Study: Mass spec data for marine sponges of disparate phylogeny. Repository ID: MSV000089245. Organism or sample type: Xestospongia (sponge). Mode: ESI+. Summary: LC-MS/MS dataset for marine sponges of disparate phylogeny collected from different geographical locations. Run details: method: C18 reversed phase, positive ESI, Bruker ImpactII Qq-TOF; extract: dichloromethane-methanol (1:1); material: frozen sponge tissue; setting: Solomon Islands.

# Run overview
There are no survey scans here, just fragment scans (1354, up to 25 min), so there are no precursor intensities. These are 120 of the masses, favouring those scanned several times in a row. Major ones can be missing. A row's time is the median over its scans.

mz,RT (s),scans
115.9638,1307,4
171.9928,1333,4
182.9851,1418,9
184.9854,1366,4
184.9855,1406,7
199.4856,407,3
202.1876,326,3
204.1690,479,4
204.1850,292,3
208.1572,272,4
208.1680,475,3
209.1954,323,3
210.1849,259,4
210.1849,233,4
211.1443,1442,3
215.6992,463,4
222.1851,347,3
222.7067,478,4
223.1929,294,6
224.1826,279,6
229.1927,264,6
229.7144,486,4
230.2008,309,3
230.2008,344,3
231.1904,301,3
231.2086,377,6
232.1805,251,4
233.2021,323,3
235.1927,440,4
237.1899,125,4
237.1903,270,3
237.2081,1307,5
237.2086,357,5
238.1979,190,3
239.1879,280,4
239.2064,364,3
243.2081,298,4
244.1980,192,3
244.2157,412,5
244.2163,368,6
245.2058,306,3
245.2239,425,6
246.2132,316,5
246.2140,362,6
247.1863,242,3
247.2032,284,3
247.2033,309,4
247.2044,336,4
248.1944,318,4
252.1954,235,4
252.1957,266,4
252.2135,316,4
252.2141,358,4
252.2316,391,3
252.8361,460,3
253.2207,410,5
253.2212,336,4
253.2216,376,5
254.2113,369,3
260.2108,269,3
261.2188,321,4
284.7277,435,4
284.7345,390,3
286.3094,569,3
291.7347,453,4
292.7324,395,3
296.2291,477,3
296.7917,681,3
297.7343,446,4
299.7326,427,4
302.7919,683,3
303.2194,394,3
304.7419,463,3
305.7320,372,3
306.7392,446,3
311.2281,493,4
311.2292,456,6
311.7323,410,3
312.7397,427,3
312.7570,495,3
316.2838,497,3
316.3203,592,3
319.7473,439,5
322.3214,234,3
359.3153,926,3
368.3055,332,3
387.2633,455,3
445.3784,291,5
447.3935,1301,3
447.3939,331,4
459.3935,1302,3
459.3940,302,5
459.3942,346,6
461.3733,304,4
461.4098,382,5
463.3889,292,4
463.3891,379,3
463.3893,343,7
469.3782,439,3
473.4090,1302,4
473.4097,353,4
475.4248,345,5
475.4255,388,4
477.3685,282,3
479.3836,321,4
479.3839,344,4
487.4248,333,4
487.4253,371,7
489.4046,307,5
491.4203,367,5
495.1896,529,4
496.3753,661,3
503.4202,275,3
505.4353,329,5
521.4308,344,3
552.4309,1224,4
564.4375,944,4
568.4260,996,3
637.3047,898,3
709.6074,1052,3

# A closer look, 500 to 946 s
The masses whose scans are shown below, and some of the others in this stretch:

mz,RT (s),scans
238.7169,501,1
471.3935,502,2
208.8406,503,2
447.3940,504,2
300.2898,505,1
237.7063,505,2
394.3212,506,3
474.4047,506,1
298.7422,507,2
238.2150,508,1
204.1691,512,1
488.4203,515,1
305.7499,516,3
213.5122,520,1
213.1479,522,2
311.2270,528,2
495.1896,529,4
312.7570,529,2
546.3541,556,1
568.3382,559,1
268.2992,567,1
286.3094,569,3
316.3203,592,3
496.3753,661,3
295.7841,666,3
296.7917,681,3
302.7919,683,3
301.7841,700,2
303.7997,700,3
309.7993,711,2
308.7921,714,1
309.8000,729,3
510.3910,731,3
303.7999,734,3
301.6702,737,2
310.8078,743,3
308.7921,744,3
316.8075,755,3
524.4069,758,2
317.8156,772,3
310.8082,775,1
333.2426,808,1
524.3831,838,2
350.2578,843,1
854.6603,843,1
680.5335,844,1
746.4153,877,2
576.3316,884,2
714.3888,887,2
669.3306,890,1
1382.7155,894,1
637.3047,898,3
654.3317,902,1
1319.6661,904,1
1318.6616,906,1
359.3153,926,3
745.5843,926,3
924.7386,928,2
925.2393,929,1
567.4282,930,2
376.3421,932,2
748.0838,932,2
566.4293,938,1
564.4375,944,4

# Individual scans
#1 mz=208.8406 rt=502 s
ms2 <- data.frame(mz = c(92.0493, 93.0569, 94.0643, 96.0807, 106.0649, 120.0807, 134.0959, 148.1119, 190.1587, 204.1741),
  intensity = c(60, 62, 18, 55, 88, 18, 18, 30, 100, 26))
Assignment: No annotation.

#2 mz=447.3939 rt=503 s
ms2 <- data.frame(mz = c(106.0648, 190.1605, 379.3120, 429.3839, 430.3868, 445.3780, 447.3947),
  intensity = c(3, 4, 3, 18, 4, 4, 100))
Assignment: Likely formula C28H50N2O2 ([M+H]+, ion C28H51N2O2+). Estimated probability 0.86.
Fragment ions: 106.0648: C7H8N+ | 429.3839: C28H49N2O+ (H2O lost) | 447.3947: C28H51N2O2+ precursor
Ranked candidates for C28H50N2O2 [M+H]+: xestospongin c, C1CCCC2CCCN3CCC(CCCCCCC4CCCN5CCC(CC1)OC45)OC23, p=38% | other, p=62%

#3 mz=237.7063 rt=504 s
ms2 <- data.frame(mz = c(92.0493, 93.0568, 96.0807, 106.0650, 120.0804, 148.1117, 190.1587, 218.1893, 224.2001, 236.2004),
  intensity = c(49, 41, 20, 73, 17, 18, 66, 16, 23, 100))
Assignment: No annotation.

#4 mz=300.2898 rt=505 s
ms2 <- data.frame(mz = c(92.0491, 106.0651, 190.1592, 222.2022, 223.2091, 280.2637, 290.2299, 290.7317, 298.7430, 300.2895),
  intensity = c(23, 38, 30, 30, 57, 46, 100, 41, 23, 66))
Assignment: Ion formula probably C18H38NO2+. Much of the strong signal is not assigned to this ion.

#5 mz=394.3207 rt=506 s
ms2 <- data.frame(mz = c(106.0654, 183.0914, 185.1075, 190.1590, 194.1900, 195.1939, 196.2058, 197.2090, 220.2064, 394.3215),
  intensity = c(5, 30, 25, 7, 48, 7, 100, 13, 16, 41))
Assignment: Candidate ion formulas, none certain: C26H40N3+ 0.62. If C26H40N3+: assigned product ions: 220.2064 C15H26N+, 196.2058 C13H26N+, 194.1900 C13H24N+, 190.1590 C13H20N+, 185.1075 C12H13N2+, 183.0914 C12H11N2+, 106.0654 C7H8N+.

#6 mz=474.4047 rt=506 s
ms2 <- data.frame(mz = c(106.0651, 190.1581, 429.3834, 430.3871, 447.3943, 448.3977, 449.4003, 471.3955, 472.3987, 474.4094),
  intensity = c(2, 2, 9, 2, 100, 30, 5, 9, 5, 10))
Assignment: Precursor loses HCN to 447.3943. Candidate ion formulas, none certain: C29H52N3O2+ 0.10.

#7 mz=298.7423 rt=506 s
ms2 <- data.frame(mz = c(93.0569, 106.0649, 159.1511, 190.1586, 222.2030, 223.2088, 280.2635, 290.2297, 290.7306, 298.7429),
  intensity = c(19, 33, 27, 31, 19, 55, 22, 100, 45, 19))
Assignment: No confident match or formula.

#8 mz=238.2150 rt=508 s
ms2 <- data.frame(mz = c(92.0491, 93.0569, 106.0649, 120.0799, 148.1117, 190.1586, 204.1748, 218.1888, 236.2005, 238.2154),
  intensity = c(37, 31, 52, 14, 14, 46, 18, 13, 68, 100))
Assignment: Candidate ion formulas, none certain: C15H28NO+ 0.37.

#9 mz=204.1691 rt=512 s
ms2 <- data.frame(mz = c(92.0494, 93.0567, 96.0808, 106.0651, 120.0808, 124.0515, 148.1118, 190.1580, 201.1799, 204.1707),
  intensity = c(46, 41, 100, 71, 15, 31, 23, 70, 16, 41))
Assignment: Unknown.

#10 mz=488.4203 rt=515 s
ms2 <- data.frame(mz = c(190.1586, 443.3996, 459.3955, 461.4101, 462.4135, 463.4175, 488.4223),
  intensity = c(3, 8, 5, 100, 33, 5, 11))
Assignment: Ion formula probably C30H54N3O2+. This ion alone may not settle the call. Estimated probability 0.54.
Fragment ions: 443.3996: C29H51N2O+ (CH3NO lost) | 459.3955: C29H51N2O2+ (CH3N lost) | 461.4101: C29H53N2O2+ (HCN lost) | 488.4223: C30H54N3O2+ precursor

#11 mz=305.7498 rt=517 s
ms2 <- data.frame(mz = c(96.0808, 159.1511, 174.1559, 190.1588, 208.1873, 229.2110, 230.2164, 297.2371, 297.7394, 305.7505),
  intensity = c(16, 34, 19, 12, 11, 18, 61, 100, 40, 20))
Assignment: Fragments with one fitting formula: 96.0808 C6H10N+.

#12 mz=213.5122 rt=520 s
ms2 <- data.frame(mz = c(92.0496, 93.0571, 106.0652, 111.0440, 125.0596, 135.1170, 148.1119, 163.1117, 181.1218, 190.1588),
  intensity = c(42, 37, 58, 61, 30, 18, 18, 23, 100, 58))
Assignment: Not annotated.

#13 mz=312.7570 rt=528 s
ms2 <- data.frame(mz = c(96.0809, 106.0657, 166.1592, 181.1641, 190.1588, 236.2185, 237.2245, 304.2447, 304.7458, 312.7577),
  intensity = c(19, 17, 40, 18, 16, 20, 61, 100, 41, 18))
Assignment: Fragments with one fitting formula: 106.0657 C7H8N+, 96.0809 C6H10N+.

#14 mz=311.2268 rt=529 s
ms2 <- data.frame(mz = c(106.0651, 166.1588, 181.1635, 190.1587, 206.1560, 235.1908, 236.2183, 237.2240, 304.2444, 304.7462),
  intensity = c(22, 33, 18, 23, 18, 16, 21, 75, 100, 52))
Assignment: Fragments with one fitting formula: 166.1588 C11H20N+, 106.0651 C7H8N+.

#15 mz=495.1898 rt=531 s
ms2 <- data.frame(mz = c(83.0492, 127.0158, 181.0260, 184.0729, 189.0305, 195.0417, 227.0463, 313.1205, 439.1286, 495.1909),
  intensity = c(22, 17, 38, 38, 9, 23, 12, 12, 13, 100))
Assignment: Ion formula probably C24H28N6O4P+. This ion alone may not settle the call. Estimated probability 0.71.
Fragment ions: 83.0492: C5H7O+ | 439.1286: C20H20N6O4P+ (C4H8 lost) | 495.1909: C24H28N6O4P+ precursor

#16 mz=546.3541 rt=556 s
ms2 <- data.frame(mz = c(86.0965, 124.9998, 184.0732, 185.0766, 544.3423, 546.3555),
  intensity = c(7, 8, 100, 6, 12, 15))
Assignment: Likely formula C28H52NO7P ([M+H]+, ion C28H53NO7P+). Estimated probability 0.95. Likely class: Glycerophospholipids.
Fragment ions: 86.0965: C5H12N+ | 124.9998: C2H6O4P+ | 184.0732: C5H15NO4P+ | 546.3555: C28H53NO7P+ precursor

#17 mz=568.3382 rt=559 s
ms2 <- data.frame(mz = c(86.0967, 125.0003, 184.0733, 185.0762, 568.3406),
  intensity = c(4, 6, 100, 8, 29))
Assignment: Appears at about the same time as scan 16, and together they fit one molecule, C28H52NO7P, as [M+H]+ there and [M+Na]+ here. Without that clue: Likely the lipid LPC 22:6 (C30H50NO7P, [M+H]+). Estimated probability 0.83.
Fragment ions: 86.0967: C5H12N+ | 125.0003: C2H6O4P+ | 184.0733: C5H15NO4P+ | 568.3406: C30H51NO7P+ precursor

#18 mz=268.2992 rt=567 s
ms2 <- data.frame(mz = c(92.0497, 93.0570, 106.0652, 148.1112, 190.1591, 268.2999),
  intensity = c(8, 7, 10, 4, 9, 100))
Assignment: Composition C18H38N+; not identified further. This ion alone may not settle the call.

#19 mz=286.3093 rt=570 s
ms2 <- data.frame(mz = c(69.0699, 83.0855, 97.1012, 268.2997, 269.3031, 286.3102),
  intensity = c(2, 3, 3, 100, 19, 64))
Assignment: [M+H]+ of C18H39NO; a weak lead is 1-aminooctadecan-4-ol, CCCCCCCCCCCCCCC(O)CCCN or something close to it. Estimated probability 0.53.
Fragment ions: 268.2997: C18H38N+ (H2O lost) | 286.3102: C18H40NO+ precursor

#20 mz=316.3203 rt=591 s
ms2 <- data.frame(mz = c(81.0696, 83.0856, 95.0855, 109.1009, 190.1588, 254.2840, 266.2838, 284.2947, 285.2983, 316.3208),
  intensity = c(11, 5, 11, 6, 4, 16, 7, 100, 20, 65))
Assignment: Likely formula C19H41NO2 ([M+H]+, ion C19H42NO2+). Estimated probability 0.99. Likely class: Organooxygen compounds.
Fragment ions: 81.0696: C6H9+ | 83.0856: C6H11+ | 95.0855: C7H11+ | 109.1009: C8H13+ | 254.2840: C17H36N+ (C2H6O2 lost) | 266.2838: C18H36N+ | 284.2947: C18H38NO+ (CH4O lost) | 316.3208: C19H42NO2+ precursor

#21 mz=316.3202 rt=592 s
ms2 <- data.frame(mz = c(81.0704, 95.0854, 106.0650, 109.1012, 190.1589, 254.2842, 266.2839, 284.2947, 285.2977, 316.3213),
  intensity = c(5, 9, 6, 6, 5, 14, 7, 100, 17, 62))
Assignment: Likely formula C19H41NO2 ([M+H]+, ion C19H42NO2+). Estimated probability 0.99. Likely class: Organooxygen compounds.
Fragment ions: 81.0704: C6H9+ | 95.0854: C7H11+ | 109.1012: C8H13+ | 254.2842: C17H36N+ (C2H6O2 lost) | 266.2839: C18H36N+ | 284.2947: C18H38NO+ (CH4O lost) | 316.3213: C19H42NO2+ precursor

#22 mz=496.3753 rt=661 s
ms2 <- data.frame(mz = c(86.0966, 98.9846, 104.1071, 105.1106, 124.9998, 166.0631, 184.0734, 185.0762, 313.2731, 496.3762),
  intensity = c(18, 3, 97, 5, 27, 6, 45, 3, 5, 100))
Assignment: Likely the lipid LPC O-17:0 (C25H54NO6P, [M+H]+). Estimated probability 0.79.
Fragment ions: 86.0966: C5H12N+ | 104.1071: C5H14NO+ | 124.9998: C2H6O4P+ | 166.0631: C5H13NO3P+ | 184.0734: C5H15NO4P+ | 313.2731: C19H37O3+ | 496.3762: C25H55NO6P+ precursor

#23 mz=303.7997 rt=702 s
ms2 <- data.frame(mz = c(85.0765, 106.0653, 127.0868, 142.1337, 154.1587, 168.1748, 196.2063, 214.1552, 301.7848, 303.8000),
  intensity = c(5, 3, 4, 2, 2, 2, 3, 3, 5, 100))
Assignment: Fragments with one fitting formula: 85.0765 C4H9N2+.

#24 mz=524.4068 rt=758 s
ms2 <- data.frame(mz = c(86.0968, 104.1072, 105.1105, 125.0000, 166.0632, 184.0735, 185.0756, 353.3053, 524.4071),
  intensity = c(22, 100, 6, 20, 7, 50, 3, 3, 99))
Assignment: Likely formula C27H58NO6P ([M+H]+, ion C27H59NO6P+). Estimated probability 0.92. Likely class: Glycerophospholipids.
Fragment ions: 86.0968: C5H12N+ | 104.1072: C5H14NO+ | 125.0000: C2H6O4P+ | 166.0632: C5H13NO3P+ | 184.0735: C5H15NO4P+ | 524.4071: C27H59NO6P+ precursor

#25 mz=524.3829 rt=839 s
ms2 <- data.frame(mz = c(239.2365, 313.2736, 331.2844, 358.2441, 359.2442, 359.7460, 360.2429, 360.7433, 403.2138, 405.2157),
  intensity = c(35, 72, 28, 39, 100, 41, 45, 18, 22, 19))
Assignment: Unassigned.

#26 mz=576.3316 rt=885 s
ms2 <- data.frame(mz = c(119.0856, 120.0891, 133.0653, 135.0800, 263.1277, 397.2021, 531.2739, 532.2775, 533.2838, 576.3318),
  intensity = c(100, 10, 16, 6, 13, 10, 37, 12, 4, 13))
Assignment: Precursor loses C2H7N to 531.2739. Fragments with one fitting formula: 119.0856 C9H11+.

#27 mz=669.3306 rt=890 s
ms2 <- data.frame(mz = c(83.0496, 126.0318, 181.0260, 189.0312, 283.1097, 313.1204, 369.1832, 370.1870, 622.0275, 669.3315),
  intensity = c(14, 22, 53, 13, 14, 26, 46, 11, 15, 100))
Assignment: Ion formula probably C34H55O9P2+. Estimated probability 0.57.
Fragment ions: 83.0496: C5H7O+ | 181.0260: C5H10O5P+ | 189.0312: C7H10O4P+ | 369.1832: C19H30O5P+ | 669.3315: C34H55O9P2+ precursor

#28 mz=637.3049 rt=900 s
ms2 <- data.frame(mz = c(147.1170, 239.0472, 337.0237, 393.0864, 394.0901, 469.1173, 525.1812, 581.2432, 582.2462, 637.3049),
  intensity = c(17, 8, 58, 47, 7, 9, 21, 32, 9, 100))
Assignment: Ion formula probably C33H51O8P2+. Estimated probability 0.58.
Fragment ions: 147.1170: C11H15+ | 393.0864: C15H23O8P2+ | 469.1173: C21H27O8P2+ | 525.1812: C25H35O8P2+ | 581.2432: C29H43O8P2+ (C4H8 lost) | 637.3049: C33H51O8P2+ precursor
Ranked candidates for C33H50O8P2 [M+H]+: CC(C)(C)c1ccc(OP2(=O)OCC3(CO2)COP(=O)(Oc2ccc(C(C)(C)C)cc2C(C)(C)C)OC3)c(C(C)(C)C)c1, p=47% | other, p=53%

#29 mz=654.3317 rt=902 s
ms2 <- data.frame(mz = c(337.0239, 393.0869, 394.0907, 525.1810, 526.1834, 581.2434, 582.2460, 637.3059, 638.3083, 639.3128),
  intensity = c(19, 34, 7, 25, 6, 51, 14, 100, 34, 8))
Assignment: Ion formula probably C33H54NO8P2+. This spectrum alone may not be enough to confirm it. Estimated probability 0.54.
Fragment ions: 393.0869: C15H23O8P2+ | 525.1810: C25H35O8P2+ | 581.2434: C29H43O8P2+ (C4H11N lost) | 637.3059: C33H51O8P2+ (NH3 lost)
Ranked candidates for C33H50O8P2 [M+NH4]+: CC(C)(C)c1ccc(OP2(=O)OCC3(CO2)COP(=O)(Oc2ccc(C(C)(C)C)cc2C(C)(C)C)OC3)c(C(C)(C)C)c1, p=25% | other, p=75%

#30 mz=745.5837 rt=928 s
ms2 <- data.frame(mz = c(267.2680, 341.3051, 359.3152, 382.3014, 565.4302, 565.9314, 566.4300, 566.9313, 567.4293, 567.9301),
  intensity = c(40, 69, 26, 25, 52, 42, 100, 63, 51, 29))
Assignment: Unknown.

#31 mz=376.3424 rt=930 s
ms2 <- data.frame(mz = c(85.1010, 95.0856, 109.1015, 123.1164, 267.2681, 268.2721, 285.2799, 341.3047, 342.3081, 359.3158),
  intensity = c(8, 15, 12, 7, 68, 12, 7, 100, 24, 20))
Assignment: Likely the lipid MG 18:0 (C21H42O4, [M+NH4]+). Estimated probability 0.75.
Fragment ions: 85.1010: C6H13+ | 95.0856: C7H11+ | 109.1015: C8H13+ | 123.1164: C9H15+ | 267.2681: C18H35O+ | 285.2799: C18H37O2+ (C3H9NO2 lost) | 341.3047: C21H41O3+ (H2O + NH3 lost) | 359.3158: C21H43O4+ (NH3 lost)

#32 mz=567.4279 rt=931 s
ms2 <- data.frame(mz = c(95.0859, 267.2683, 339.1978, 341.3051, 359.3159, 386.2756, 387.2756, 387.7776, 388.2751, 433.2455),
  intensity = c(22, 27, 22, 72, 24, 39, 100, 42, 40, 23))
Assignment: Fragments with one fitting formula: 95.0859 C7H11+.

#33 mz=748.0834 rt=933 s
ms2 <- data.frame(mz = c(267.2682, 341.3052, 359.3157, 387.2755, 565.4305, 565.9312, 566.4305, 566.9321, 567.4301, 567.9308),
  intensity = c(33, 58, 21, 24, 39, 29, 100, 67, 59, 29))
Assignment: Unassigned.

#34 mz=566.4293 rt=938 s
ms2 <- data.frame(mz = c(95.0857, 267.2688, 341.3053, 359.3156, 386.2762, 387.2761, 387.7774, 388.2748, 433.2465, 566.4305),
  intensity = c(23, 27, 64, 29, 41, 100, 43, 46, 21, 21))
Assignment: Fragments with one fitting formula: 95.0857 C7H11+.

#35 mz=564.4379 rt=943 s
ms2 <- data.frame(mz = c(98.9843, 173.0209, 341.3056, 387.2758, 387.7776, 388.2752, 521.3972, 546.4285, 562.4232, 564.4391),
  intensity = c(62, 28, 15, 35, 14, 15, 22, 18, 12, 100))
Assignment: Tentatively the lipid LPE O-25:1 (C30H62NO6P, [M+H]+). Estimated probability 0.56.
Fragment ions: 98.9843: H4O4P+ | 173.0209: C3H10O6P+ | 341.3056: C21H41O3+ | 521.3972: C28H58O6P+ (C2H5N lost) | 546.4285: C30H61NO5P+ (H2O lost) | 564.4391: C30H63NO6P+ precursor

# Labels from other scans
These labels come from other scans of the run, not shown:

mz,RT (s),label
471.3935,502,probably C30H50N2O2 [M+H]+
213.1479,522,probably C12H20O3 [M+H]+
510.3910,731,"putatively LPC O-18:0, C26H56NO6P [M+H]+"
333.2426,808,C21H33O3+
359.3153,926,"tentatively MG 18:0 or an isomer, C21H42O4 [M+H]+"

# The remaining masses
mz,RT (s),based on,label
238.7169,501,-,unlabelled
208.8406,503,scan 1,unlabelled
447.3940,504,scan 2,probably C28H50N2O2 [M+H]+
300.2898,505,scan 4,tentatively C18H38NO2+ (the spectrum may be mixed)
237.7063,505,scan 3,unlabelled
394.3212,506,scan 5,unlabelled
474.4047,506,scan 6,unlabelled
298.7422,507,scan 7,unlabelled
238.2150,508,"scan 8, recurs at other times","unlabelled (perhaps background, or a peak's tail)"
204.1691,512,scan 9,unlabelled
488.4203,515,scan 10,tentatively C30H54N3O2+
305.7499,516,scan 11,unlabelled
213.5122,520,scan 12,unlabelled
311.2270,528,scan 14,unlabelled
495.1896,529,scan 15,tentatively C24H28N6O4P+
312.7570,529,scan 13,unlabelled
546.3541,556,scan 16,probably C28H52NO7P [M+H]+
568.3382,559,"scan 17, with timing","likely LPC 22:6, C30H50NO7P [M+H]+, though it may just be [M+Na]+ of the molecule that gives 546.3541 (C28H52NO7P)"
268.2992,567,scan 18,probably C18H38N+
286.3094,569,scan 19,"tentatively 1-aminooctadecan-4-ol or an isomer, C18H39NO [M+H]+"
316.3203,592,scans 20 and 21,probably C19H41NO2 [M+H]+
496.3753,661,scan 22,"likely LPC O-17:0, C25H54NO6P [M+H]+"
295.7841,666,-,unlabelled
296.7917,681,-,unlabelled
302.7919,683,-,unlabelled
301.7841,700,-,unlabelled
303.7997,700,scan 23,unlabelled
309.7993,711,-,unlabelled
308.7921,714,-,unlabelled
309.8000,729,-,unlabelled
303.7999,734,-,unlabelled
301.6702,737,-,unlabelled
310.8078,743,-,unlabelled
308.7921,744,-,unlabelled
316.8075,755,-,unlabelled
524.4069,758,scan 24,probably C27H58NO6P [M+H]+
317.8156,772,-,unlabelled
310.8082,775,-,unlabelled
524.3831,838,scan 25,unlabelled
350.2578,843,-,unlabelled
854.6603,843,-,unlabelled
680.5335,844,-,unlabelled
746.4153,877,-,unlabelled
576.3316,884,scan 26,unlabelled
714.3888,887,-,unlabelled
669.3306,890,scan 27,tentatively C34H55O9P2+
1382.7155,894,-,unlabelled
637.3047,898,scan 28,tentatively C33H51O8P2+
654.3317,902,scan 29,tentatively C33H54NO8P2+
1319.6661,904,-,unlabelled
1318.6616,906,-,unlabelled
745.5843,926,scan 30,unlabelled
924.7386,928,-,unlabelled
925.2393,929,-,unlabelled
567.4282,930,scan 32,unlabelled
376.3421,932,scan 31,"likely MG 18:0, C21H42O4 [M+NH4]+"
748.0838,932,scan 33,unlabelled
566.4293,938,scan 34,unlabelled
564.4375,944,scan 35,"tentatively LPE O-25:1, C30H62NO6P [M+H]+"